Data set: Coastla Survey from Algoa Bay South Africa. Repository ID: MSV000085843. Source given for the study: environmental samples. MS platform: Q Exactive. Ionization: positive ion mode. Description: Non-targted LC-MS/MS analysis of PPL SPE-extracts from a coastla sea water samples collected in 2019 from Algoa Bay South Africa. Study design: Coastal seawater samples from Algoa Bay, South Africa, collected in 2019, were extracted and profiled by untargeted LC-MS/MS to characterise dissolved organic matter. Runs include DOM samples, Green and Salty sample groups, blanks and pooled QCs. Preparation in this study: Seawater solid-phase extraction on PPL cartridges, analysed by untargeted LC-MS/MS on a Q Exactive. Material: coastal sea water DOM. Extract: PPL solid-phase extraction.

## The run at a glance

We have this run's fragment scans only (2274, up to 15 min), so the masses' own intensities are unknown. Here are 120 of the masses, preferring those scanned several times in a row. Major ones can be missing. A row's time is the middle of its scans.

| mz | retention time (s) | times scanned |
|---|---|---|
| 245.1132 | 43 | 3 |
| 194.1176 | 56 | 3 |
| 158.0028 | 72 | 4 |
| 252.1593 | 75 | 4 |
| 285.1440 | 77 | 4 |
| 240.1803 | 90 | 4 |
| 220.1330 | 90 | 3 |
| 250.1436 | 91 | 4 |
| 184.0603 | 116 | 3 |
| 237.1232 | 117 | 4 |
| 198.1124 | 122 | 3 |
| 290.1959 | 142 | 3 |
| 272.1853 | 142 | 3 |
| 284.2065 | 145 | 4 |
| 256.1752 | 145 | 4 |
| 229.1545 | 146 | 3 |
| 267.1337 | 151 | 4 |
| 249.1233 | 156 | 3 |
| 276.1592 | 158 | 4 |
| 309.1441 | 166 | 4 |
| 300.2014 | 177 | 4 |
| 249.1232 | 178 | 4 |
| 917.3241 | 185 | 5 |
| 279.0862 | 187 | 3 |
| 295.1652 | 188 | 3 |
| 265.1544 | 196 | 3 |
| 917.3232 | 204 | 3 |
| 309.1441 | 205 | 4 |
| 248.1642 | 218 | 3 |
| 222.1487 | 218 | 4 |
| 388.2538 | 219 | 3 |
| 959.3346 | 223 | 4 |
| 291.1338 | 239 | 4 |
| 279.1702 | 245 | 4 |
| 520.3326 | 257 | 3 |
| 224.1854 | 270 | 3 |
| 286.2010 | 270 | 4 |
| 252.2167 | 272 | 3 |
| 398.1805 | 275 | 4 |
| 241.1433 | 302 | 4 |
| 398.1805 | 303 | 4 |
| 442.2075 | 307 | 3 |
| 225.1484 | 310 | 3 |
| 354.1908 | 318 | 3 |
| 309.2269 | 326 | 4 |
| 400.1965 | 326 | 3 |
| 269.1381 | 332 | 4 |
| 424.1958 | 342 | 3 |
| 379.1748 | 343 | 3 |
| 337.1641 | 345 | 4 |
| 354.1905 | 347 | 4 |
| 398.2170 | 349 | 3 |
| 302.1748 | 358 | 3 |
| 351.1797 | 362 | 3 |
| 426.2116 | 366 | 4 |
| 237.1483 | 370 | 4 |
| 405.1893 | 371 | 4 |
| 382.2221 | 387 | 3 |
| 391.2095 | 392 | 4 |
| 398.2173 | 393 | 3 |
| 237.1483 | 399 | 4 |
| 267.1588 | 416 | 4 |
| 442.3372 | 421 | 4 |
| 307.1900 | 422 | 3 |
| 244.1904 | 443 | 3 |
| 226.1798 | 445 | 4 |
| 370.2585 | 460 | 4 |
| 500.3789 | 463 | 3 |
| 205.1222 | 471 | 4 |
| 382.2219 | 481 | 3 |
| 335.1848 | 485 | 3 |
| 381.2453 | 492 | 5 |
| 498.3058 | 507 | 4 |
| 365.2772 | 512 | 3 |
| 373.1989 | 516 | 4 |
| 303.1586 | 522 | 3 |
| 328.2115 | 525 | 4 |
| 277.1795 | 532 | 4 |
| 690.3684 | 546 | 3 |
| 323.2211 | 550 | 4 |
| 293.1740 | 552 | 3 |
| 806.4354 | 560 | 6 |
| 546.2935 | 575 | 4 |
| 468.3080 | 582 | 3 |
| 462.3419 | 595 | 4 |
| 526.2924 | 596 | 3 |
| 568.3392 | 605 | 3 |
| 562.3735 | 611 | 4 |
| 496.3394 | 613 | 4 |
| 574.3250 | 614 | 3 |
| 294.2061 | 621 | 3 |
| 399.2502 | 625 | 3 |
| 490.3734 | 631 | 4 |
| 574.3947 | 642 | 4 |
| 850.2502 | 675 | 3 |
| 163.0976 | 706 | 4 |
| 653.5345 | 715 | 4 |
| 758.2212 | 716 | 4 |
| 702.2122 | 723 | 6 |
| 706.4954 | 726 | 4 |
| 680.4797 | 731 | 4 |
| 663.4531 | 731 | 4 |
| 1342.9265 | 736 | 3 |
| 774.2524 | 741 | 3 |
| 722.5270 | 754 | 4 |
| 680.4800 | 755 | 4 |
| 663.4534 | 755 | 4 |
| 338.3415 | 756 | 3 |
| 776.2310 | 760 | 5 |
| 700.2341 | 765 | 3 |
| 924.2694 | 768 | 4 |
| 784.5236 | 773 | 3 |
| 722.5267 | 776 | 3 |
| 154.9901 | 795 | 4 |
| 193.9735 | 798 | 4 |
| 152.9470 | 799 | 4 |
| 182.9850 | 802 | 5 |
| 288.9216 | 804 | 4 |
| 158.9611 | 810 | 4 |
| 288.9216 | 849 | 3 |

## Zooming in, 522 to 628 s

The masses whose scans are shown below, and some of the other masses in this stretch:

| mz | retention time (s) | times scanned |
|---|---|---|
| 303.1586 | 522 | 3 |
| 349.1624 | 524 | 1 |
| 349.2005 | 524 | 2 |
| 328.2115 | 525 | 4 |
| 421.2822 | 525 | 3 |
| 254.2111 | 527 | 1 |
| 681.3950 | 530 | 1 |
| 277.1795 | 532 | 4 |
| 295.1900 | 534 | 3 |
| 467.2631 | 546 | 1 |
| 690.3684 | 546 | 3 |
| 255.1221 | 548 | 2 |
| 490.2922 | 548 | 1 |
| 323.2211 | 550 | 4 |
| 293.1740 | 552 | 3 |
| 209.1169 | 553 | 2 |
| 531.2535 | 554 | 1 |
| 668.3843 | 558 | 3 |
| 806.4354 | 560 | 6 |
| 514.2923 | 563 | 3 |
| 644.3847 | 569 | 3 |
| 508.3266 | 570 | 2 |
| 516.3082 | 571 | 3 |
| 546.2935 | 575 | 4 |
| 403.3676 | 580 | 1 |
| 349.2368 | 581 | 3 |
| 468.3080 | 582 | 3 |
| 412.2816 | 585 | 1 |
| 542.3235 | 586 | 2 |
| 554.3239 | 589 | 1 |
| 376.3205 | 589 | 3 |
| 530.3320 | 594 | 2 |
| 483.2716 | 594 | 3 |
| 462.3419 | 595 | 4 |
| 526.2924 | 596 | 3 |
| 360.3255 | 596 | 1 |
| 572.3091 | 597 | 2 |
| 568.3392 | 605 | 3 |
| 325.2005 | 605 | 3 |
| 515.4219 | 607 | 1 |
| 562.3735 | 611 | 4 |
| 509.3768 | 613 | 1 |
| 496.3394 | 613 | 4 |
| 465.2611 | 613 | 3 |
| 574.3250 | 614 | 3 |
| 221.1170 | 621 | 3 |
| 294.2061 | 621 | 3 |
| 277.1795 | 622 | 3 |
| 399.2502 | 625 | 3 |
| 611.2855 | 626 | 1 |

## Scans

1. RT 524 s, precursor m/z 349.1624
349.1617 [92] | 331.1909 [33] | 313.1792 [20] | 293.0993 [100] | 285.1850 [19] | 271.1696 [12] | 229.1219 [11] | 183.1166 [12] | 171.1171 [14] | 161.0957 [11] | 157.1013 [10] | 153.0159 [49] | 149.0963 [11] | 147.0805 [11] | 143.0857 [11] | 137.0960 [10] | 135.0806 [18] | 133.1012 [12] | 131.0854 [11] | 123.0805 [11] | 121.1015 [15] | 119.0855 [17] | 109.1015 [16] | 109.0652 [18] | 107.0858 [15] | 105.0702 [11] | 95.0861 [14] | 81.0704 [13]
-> Fragments with one fitting formula: 171.1171 C13H15+, 157.1013 C12H13+, 149.0963 C10H13O+, 147.0805 C10H11O+, 143.0857 C11H11+, 137.0960 C9H13O+, 135.0806 C9H11O+, 131.0854 C10H11+, 123.0805 C8H11O+, 121.1015 C9H13+, 119.0855 C9H11+, 109.1015 C8H13+, 109.0652 C7H9O+, 107.0858 C8H11+, 105.0702 C8H9+, 95.0861 C7H11+, 81.0704 C6H9+.

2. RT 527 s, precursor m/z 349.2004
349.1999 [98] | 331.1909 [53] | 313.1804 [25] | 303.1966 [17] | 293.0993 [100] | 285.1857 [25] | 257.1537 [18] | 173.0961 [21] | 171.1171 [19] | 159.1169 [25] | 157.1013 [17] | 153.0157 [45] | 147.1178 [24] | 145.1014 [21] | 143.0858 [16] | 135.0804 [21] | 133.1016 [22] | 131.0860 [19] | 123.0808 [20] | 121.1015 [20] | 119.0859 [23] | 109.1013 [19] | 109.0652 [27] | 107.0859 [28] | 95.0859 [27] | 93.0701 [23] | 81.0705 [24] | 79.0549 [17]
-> Composition C20H29O5+; not identified further. Confidence 1.00.
Peak formulas, by exact mass: 349.1999 = C20H29O5+ (precursor) | 331.1909 = C20H27O4+ (loss of H2O) | 313.1804 = C20H25O3+ (loss of 2 H2O) | 303.1966 = C19H27O3+ (loss of CH2O2) | 285.1857 = C19H25O2+ (loss of CH2O2 + H2O) | 257.1537 = C17H21O2+ (loss of C3H8O3) | 173.0961 = C12H13O+ | 171.1171 = C13H15+ | 159.1169 = C12H15+ | 157.1013 = C12H13+ | 147.1178 = C11H15+ | 145.1014 = C11H13+ | 143.0858 = C11H11+ | 135.0804 = C9H11O+ | 131.0860 = C10H11+ | 123.0808 = C8H11O+ | 121.1015 = C9H13+ | 119.0859 = C9H11+ | 109.1013 = C8H13+ | 109.0652 = C7H9O+ | 107.0859 = C8H11+ | 95.0859 = C7H11+ | 93.0701 = C7H9+ | 81.0705 = C6H9+ | 79.0549 = C6H7+

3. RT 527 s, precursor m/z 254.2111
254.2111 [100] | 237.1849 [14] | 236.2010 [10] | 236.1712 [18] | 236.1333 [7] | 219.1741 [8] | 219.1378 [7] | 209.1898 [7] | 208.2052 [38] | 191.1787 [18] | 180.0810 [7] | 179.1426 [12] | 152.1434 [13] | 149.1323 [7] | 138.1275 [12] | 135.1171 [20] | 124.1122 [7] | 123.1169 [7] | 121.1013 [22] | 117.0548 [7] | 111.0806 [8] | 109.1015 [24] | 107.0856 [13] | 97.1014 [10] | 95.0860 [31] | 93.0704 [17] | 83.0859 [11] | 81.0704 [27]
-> Composition C15H28NO2+; not identified further. Confidence 0.99.
Peak formulas, by exact mass: 254.2111 = C15H28NO2+ (precursor) | 237.1849 = C15H25O2+ (loss of NH3) | 236.2010 = C15H26NO+ (loss of H2O) | 219.1741 = C15H23O+ (loss of H2O + NH3) | 209.1898 = C14H25O+ (loss of CH3NO) | 179.1426 = C12H19O+ (loss of C3H9NO) | 152.1434 = C10H18N+ | 149.1323 = C11H17+ | 138.1275 = C9H16N+ | 135.1171 = C10H15+ | 124.1122 = C8H14N+ | 123.1169 = C9H15+ | 121.1013 = C9H13+ | 111.0806 = C7H11O+ | 109.1015 = C8H13+ | 107.0856 = C8H11+ | 97.1014 = C7H13+ | 95.0860 = C7H11+ | 93.0704 = C7H9+ | 83.0859 = C6H11+ | 81.0704 = C6H9+

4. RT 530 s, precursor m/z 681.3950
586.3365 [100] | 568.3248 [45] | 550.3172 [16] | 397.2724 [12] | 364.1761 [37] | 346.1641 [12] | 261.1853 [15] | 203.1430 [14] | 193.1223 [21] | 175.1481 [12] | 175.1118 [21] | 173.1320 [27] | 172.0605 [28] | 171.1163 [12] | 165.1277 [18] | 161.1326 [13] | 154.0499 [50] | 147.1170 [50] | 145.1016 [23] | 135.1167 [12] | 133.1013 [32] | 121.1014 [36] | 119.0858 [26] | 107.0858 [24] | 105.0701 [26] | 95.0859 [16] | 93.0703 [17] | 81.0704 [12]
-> C35H57N2O11+; most likely C35H53NO11 as [M+NH4]+. No structure assigned. Confidence 0.88.
Peak formulas, by exact mass: 586.3365 = C30H50O11+• | 568.3248 = C30H48O10+• | 550.3172 = C33H44NO6+ | 364.1761 = C19H26NO6+ | 346.1641 = C16H26O8+• | 261.1853 = C17H25O2+ | 203.1430 = C14H19O+ | 193.1223 = C12H17O2+ | 175.1481 = C13H19+ | 175.1118 = C12H15O+ | 173.1320 = C13H17+ | 172.0605 = C7H10NO4+ | 171.1163 = C13H15+ | 165.1277 = C11H17O+ | 161.1326 = C12H17+ | 154.0499 = C7H8NO3+ | 147.1170 = C11H15+ | 145.1016 = C11H13+ | 135.1167 = C10H15+ | 121.1014 = C9H13+ | 119.0858 = C9H11+ | 107.0858 = C8H11+ | 105.0701 = C8H9+ | 95.0859 = C7H11+ | 93.0703 = C7H9+ | 81.0704 = C6H9+

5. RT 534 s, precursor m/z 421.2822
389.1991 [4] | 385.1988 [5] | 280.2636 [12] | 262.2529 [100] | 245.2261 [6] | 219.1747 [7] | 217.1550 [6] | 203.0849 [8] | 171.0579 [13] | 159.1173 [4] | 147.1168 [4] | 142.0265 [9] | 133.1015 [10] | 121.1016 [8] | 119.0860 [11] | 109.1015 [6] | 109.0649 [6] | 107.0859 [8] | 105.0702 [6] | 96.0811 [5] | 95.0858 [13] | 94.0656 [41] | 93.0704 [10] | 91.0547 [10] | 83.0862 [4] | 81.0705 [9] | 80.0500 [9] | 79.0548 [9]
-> C20H42N2O5P+; most likely C20H41N2O5P as [M+H]+. No structure assigned. Confidence 0.94.
Peak formulas, by exact mass: 280.2636 = C18H34NO+ | 262.2529 = C18H32N+ | 245.2261 = C18H29+ | 219.1747 = C15H23O+ | 159.1173 = C12H15+ | 147.1168 = C11H15+ | 142.0265 = C2H9NO4P+ | 121.1016 = C9H13+ | 119.0860 = C9H11+ | 109.1015 = C8H13+ | 109.0649 = C7H9O+ | 107.0859 = C8H11+ | 105.0702 = C8H9+ | 96.0811 = C6H10N+ | 95.0858 = C7H11+ | 94.0656 = C6H8N+ | 93.0704 = C7H9+ | 91.0547 = C7H7+ | 83.0862 = C6H11+ | 81.0705 = C6H9+ | 80.0500 = C5H6N+ | 79.0548 = C6H7+
Chance of each structure for C20H41N2O5P [M+H]+: CCCCCCCCCC=CCCC=CC(O)C(N)COP(=O)(O)OCCN (in silico), p=0.16 | not listed, p=0.84

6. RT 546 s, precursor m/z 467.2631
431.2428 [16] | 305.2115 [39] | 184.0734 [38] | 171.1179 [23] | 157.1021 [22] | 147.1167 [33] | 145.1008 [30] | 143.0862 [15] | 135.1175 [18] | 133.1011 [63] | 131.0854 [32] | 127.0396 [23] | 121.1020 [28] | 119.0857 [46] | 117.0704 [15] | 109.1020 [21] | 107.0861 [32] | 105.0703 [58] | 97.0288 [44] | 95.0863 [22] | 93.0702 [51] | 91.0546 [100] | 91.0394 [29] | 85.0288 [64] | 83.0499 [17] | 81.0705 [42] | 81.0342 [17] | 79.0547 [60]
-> Level 4: C25H38O8 | [M+H]+.
Peak formulas, by exact mass: 431.2428 = C25H35O6+ (loss of 2 H2O) | 305.2115 = C19H29O3+ | 171.1179 = C13H15+ | 157.1021 = C12H13+ | 147.1167 = C11H15+ | 145.1008 = C11H13+ | 143.0862 = C11H11+ | 135.1175 = C10H15+ | 131.0854 = C10H11+ | 127.0396 = C6H7O3+ | 121.1020 = C9H13+ | 119.0857 = C9H11+ | 117.0704 = C9H9+ | 109.1020 = C8H13+ | 107.0861 = C8H11+ | 105.0703 = C8H9+ | 97.0288 = C5H5O2+ | 95.0863 = C7H11+ | 93.0702 = C7H9+ | 91.0546 = C7H7+ | 91.0394 = C3H7O3+ | 85.0288 = C4H5O2+ | 83.0499 = C5H7O+ | 81.0705 = C6H9+ | 81.0342 = C5H5O+ | 79.0547 = C6H7+

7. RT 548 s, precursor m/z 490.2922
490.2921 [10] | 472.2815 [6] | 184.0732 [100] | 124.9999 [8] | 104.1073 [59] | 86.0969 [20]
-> LPC 16:3, C24H44NO7P, [M+H]+; lysophosphatidylcholine by its class-specific fragments.
Peak formulas, by exact mass: 490.2921 = C24H45NO7P+ (precursor) | 184.0732 = C5H15NO4P+ | 124.9999 = C2H6O4P+ | 104.1073 = C5H14NO+ | 86.0969 = C5H12N+

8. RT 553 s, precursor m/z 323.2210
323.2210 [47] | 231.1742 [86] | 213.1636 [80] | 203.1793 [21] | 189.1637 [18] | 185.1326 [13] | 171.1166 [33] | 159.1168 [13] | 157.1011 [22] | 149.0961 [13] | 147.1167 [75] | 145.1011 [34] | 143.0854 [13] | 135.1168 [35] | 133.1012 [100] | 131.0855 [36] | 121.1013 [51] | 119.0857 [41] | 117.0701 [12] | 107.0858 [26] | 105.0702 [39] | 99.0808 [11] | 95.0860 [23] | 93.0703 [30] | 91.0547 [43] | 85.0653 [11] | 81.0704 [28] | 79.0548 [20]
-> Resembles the [M+H]+ spectrum of Dihydrotestosterone (CC12CCC3C(CCC4CC(=O)CCC43C)C1CCC2O, m/z 291.2319); the precursor differs by +O2. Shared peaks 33, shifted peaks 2. So [M+H]+ of C19H30O4. The formula is firmer than the structure.
Peak formulas, by exact mass: 323.2210 = C19H31O4+ (precursor) | 213.1636 = C16H21+ | 203.1793 = C15H23+ | 189.1637 = C14H21+ | 171.1166 = C13H15+ | 159.1168 = C12H15+ | 157.1011 = C12H13+ | 147.1167 = C11H15+ | 145.1011 = C11H13+ | 143.0854 = C11H11+ | 135.1168 = C10H15+ | 131.0855 = C10H11+ | 121.1013 = C9H13+ | 119.0857 = C9H11+ | 117.0701 = C9H9+ | 107.0858 = C8H11+ | 105.0702 = C8H9+ | 99.0808 = C6H11O+ | 95.0860 = C7H11+ | 93.0703 = C7H9+ | 91.0547 = C7H7+ | 85.0653 = C5H9O+ | 81.0704 = C6H9+ | 79.0548 = C6H7+

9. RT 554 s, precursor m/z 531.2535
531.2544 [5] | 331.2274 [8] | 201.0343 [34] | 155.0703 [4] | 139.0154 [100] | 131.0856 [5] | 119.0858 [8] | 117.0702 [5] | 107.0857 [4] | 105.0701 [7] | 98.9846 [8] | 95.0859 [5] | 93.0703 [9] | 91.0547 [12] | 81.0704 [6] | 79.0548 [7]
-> Fragments with one fitting formula: 131.0856 C10H11+, 119.0858 C9H11+, 117.0702 C9H9+, 105.0701 C8H9+, 95.0859 C7H11+, 93.0703 C7H9+, 91.0547 C7H7+, 81.0704 C6H9+, 79.0548 C6H7+.

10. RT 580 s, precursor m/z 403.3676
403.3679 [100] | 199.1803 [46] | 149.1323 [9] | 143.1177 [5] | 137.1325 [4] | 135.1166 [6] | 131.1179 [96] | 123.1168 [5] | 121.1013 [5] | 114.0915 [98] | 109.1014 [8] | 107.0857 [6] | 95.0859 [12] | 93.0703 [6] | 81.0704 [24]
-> C26H47N2O+; most likely C26H46N2O as [M+H]+. No structure assigned. Confidence 0.99. Class: Prenol lipids.
Peak formulas, by exact mass: 403.3679 = C26H47N2O+ (precursor) | 199.1803 = C11H23N2O+ | 149.1323 = C11H17+ | 143.1177 = C7H15N2O+ | 137.1325 = C10H17+ | 135.1166 = C10H15+ | 131.1179 = C6H15N2O+ | 123.1168 = C9H15+ | 121.1013 = C9H13+ | 114.0915 = C6H12NO+ | 109.1014 = C8H13+ | 107.0857 = C8H11+ | 95.0859 = C7H11+ | 93.0703 = C7H9+ | 81.0704 = C6H9+
Chance of each structure for C26H46N2O [M+H]+: CC(=O)NCCCCN(CC=C(C)C)CC=C(C)CCC=C(C)CCC=C(C)C (in silico), p=0.16 | not listed, p=0.84

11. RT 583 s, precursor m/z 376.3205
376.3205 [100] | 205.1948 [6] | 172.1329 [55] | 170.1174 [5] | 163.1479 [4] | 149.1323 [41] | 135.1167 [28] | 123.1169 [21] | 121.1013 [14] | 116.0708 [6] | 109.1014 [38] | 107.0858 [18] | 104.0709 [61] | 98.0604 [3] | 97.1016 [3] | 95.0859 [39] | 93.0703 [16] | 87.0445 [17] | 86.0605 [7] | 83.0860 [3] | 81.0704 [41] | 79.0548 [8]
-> C24H42NO2+; most likely C24H41NO2 as [M+H]+. No structure assigned. Confidence 0.94.
Peak formulas, by exact mass: 376.3205 = C24H42NO2+ (precursor) | 205.1948 = C15H25+ | 172.1329 = C9H18NO2+ | 170.1174 = C9H16NO2+ | 163.1479 = C12H19+ | 149.1323 = C11H17+ | 135.1167 = C10H15+ | 123.1169 = C9H15+ | 121.1013 = C9H13+ | 116.0708 = C5H10NO2+ | 109.1014 = C8H13+ | 107.0858 = C8H11+ | 104.0709 = C4H10NO2+ | 98.0604 = C5H8NO+ | 97.1016 = C7H13+ | 95.0859 = C7H11+ | 93.0703 = C7H9+ | 87.0445 = C4H7O2+ | 86.0605 = C4H8NO+ | 83.0860 = C6H11+ | 81.0704 = C6H9+ | 79.0548 = C6H7+

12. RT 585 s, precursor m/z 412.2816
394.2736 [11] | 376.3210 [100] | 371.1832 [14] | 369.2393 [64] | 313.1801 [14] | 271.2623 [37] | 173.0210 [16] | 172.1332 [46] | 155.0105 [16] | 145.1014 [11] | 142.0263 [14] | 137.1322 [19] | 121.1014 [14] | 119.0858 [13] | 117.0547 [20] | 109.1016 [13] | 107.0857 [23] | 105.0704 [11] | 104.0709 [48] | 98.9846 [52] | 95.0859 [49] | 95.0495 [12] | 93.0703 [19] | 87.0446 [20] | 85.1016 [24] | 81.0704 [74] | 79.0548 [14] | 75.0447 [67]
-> Best ion formula, uncertain: C19H43NO6P+. Confidence 0.88. Class: Glycerophospholipids. A better scan would help confirm this.
Peak formulas, by exact mass: 394.2736 = C19H41NO5P+ (loss of H2O) | 173.0210 = C3H10O6P+ | 172.1332 = C9H18NO2+ | 155.0105 = C3H8O5P+ | 145.1014 = C11H13+ | 142.0263 = C2H9NO4P+ | 137.1322 = C10H17+ | 121.1014 = C9H13+ | 119.0858 = C9H11+ | 117.0547 = C5H9O3+ | 109.1016 = C8H13+ | 107.0857 = C8H11+ | 105.0704 = C8H9+ | 104.0709 = C4H10NO2+ | 98.9846 = H4O4P+ | 95.0859 = C7H11+ | 95.0495 = C6H7O+ | 93.0703 = C7H9+ | 87.0446 = C4H7O2+ | 85.1016 = C6H13+ | 81.0704 = C6H9+ | 79.0548 = C6H7+ | 75.0447 = C3H7O2+

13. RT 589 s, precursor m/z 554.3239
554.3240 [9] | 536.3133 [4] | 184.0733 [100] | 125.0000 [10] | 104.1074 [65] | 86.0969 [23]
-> [M+H]+ of LPC 21:6, C29H48NO7P (rule-based lipid annotation).
Peak formulas, by exact mass: 554.3240 = C29H49NO7P+ (precursor) | 536.3133 = C29H47NO6P+ (loss of H2O) | 184.0733 = C5H15NO4P+ | 125.0000 = C2H6O4P+ | 104.1074 = C5H14NO+ | 86.0969 = C5H12N+

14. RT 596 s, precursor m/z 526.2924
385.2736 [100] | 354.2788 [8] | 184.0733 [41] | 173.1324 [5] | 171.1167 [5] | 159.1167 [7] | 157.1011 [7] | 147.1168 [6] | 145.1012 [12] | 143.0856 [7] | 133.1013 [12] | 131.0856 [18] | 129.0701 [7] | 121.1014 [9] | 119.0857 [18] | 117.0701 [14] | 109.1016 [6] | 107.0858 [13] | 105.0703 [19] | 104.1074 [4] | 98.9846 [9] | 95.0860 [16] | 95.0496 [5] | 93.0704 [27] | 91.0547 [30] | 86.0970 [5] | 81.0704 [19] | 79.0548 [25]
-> Composition C27H45NO7P+; not identified further. Confidence 0.99. Class: Glycerophospholipids.
Peak formulas, by exact mass: 385.2736 = C25H37O3+ | 184.0733 = C5H15NO4P+ | 173.1324 = C13H17+ | 171.1167 = C13H15+ | 159.1167 = C12H15+ | 157.1011 = C12H13+ | 147.1168 = C11H15+ | 145.1012 = C11H13+ | 143.0856 = C11H11+ | 131.0856 = C10H11+ | 129.0701 = C10H9+ | 121.1014 = C9H13+ | 119.0857 = C9H11+ | 117.0701 = C9H9+ | 109.1016 = C8H13+ | 107.0858 = C8H11+ | 105.0703 = C8H9+ | 104.1074 = C5H14NO+ | 98.9846 = H4O4P+ | 95.0860 = C7H11+ | 95.0496 = C6H7O+ | 93.0704 = C7H9+ | 91.0547 = C7H7+ | 86.0970 = C5H12N+ | 81.0704 = C6H9+ | 79.0548 = C6H7+

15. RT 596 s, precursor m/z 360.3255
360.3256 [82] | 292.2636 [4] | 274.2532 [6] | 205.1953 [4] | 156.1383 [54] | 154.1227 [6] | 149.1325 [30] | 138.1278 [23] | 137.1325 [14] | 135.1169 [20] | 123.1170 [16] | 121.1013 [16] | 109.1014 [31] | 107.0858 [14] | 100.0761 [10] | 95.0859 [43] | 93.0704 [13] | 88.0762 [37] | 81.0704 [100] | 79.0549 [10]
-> C24H42NO+; most likely C24H41NO as [M+H]+. No structure assigned. Confidence 0.84. Class: Prenol lipids.
Peak formulas, by exact mass: 360.3256 = C24H42NO+ (precursor) | 292.2636 = C19H34NO+ (loss of C5H8) | 274.2532 = C19H32N+ (loss of C5H10O) | 205.1953 = C15H25+ | 156.1383 = C9H18NO+ | 154.1227 = C9H16NO+ | 149.1325 = C11H17+ | 138.1278 = C9H16N+ | 137.1325 = C10H17+ | 135.1169 = C10H15+ | 123.1170 = C9H15+ | 121.1013 = C9H13+ | 109.1014 = C8H13+ | 107.0858 = C8H11+ | 100.0761 = C5H10NO+ | 95.0859 = C7H11+ | 93.0704 = C7H9+ | 88.0762 = C4H10NO+ | 81.0704 = C6H9+ | 79.0549 = C6H7+

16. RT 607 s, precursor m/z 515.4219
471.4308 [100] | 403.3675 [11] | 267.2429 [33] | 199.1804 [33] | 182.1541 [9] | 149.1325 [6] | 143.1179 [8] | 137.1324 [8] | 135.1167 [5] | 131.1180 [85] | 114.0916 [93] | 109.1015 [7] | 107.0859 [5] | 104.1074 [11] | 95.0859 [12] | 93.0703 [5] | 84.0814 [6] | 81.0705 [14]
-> C32H55N2O3+; most likely C32H54N2O3 as [M+H]+. No structure assigned. Confidence 0.93. Class: Prenol lipids.
Peak formulas, by exact mass: 471.4308 = C31H55N2O+ (loss of CO2) | 267.2429 = C16H31N2O+ | 199.1804 = C11H23N2O+ | 182.1541 = C11H20NO+ | 149.1325 = C11H17+ | 143.1179 = C7H15N2O+ | 137.1324 = C10H17+ | 135.1167 = C10H15+ | 131.1180 = C6H15N2O+ | 114.0916 = C6H12NO+ | 109.1015 = C8H13+ | 107.0859 = C8H11+ | 104.1074 = C5H14NO+ | 95.0859 = C7H11+ | 93.0703 = C7H9+ | 84.0814 = C5H10N+ | 81.0705 = C6H9+

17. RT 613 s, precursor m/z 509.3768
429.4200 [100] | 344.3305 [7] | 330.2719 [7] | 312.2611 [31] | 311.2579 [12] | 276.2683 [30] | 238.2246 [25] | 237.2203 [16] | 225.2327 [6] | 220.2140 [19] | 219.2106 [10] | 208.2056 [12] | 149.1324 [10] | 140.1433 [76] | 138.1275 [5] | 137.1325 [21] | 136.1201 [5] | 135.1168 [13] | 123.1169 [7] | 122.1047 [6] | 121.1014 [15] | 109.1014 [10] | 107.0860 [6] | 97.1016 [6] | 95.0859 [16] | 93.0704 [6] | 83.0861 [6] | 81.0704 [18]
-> C29H53N2O3S+; most likely C29H52N2O3S as [M+H]+. No structure assigned. Confidence 0.72.
Peak formulas, by exact mass: 429.4200 = C29H53N2+ (loss of SO3) | 311.2579 = C19H35O3+ | 276.2683 = C19H34N+ | 225.2327 = C14H29N2+ | 219.2106 = C16H27+ | 208.2056 = C14H26N+ | 149.1324 = C11H17+ | 140.1433 = C9H18N+ | 138.1275 = C9H16N+ | 137.1325 = C10H17+ | 135.1168 = C10H15+ | 123.1169 = C9H15+ | 121.1014 = C9H13+ | 109.1014 = C8H13+ | 107.0860 = C8H11+ | 97.1016 = C7H13+ | 95.0859 = C7H11+ | 93.0704 = C7H9+ | 83.0861 = C6H11+ | 81.0704 = C6H9+

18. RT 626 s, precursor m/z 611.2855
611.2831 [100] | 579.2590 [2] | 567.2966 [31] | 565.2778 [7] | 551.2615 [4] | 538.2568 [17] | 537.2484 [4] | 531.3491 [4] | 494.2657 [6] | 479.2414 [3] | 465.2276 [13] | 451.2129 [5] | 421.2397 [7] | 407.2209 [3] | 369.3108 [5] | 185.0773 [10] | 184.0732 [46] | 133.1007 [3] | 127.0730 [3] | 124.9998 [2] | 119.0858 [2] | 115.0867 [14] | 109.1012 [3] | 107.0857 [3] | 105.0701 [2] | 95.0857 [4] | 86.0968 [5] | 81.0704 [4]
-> Mass differences fit CO2 to 567.2966. Fragments with one fitting formula: 119.0858 C9H11+, 115.0867 C5H11N2O+, 109.1012 C8H13+, 107.0857 C8H11+, 105.0701 C8H9+, 95.0857 C7H11+, 86.0968 C5H12N+, 81.0704 C6H9+.

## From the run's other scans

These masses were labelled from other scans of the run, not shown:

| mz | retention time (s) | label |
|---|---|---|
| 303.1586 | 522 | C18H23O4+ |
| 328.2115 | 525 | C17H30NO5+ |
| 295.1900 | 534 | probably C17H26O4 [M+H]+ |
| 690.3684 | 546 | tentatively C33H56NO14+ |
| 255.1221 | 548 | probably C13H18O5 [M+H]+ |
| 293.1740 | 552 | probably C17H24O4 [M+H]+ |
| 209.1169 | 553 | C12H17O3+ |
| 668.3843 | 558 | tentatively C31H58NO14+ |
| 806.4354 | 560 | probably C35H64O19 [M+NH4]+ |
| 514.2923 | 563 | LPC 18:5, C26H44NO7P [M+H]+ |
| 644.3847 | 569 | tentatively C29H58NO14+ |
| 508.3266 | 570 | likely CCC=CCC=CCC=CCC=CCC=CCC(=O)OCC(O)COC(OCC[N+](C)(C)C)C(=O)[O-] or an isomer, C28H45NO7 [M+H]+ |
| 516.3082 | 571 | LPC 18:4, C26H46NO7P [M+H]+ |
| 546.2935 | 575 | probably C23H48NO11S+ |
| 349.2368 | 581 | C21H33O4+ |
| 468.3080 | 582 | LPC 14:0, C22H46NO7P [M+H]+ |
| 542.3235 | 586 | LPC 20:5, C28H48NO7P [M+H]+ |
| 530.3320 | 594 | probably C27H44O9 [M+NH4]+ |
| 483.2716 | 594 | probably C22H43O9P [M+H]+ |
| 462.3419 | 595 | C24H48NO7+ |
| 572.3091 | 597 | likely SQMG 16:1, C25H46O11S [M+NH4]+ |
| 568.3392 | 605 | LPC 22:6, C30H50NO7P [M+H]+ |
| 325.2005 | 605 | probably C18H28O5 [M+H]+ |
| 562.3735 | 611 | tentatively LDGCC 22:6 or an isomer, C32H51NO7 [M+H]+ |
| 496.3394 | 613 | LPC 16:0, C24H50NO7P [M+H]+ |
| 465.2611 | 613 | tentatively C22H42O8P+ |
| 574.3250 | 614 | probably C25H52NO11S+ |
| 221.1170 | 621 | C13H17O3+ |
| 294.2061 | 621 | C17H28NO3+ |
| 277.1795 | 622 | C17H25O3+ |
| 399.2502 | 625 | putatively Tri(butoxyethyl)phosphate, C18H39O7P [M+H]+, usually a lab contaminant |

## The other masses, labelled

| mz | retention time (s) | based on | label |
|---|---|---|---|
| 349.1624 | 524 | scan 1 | not assigned |
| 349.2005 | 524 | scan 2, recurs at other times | C20H29O5+ (perhaps background, or a peak's tail) |
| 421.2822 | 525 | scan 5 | probably C20H41N2O5P [M+H]+ |
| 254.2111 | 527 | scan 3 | C15H28NO2+ |
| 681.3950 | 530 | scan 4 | probably C35H53NO11 [M+NH4]+ |
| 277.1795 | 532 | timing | probably [M+H-H2O]+ of the molecule that gives 295.1900 (C17H26O4) |
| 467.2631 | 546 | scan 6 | probably C25H38O8 [M+H]+ |
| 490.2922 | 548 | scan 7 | LPC 16:3, C24H44NO7P [M+H]+ |
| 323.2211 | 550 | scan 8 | probably C19H30O4 [M+H]+ |
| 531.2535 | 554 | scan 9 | not assigned |
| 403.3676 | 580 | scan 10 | probably C26H46N2O [M+H]+ |
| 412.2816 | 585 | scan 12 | tentatively C19H43NO6P+ |
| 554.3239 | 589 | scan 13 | LPC 21:6, C29H48NO7P [M+H]+ |
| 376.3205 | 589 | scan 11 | probably C24H41NO2 [M+H]+ |
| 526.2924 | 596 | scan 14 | C27H45NO7P+ |
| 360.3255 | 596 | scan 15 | probably C24H41NO [M+H]+ |
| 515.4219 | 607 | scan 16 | probably C32H54N2O3 [M+H]+ |
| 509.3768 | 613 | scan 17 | probably C29H52N2O3S [M+H]+ |
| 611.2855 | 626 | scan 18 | not assigned |

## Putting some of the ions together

- At 534 s, 2 masses probably come from one molecule, C17H26O4: 295.1900 [M+H]+ and 277.1795 [M+H-H2O]+.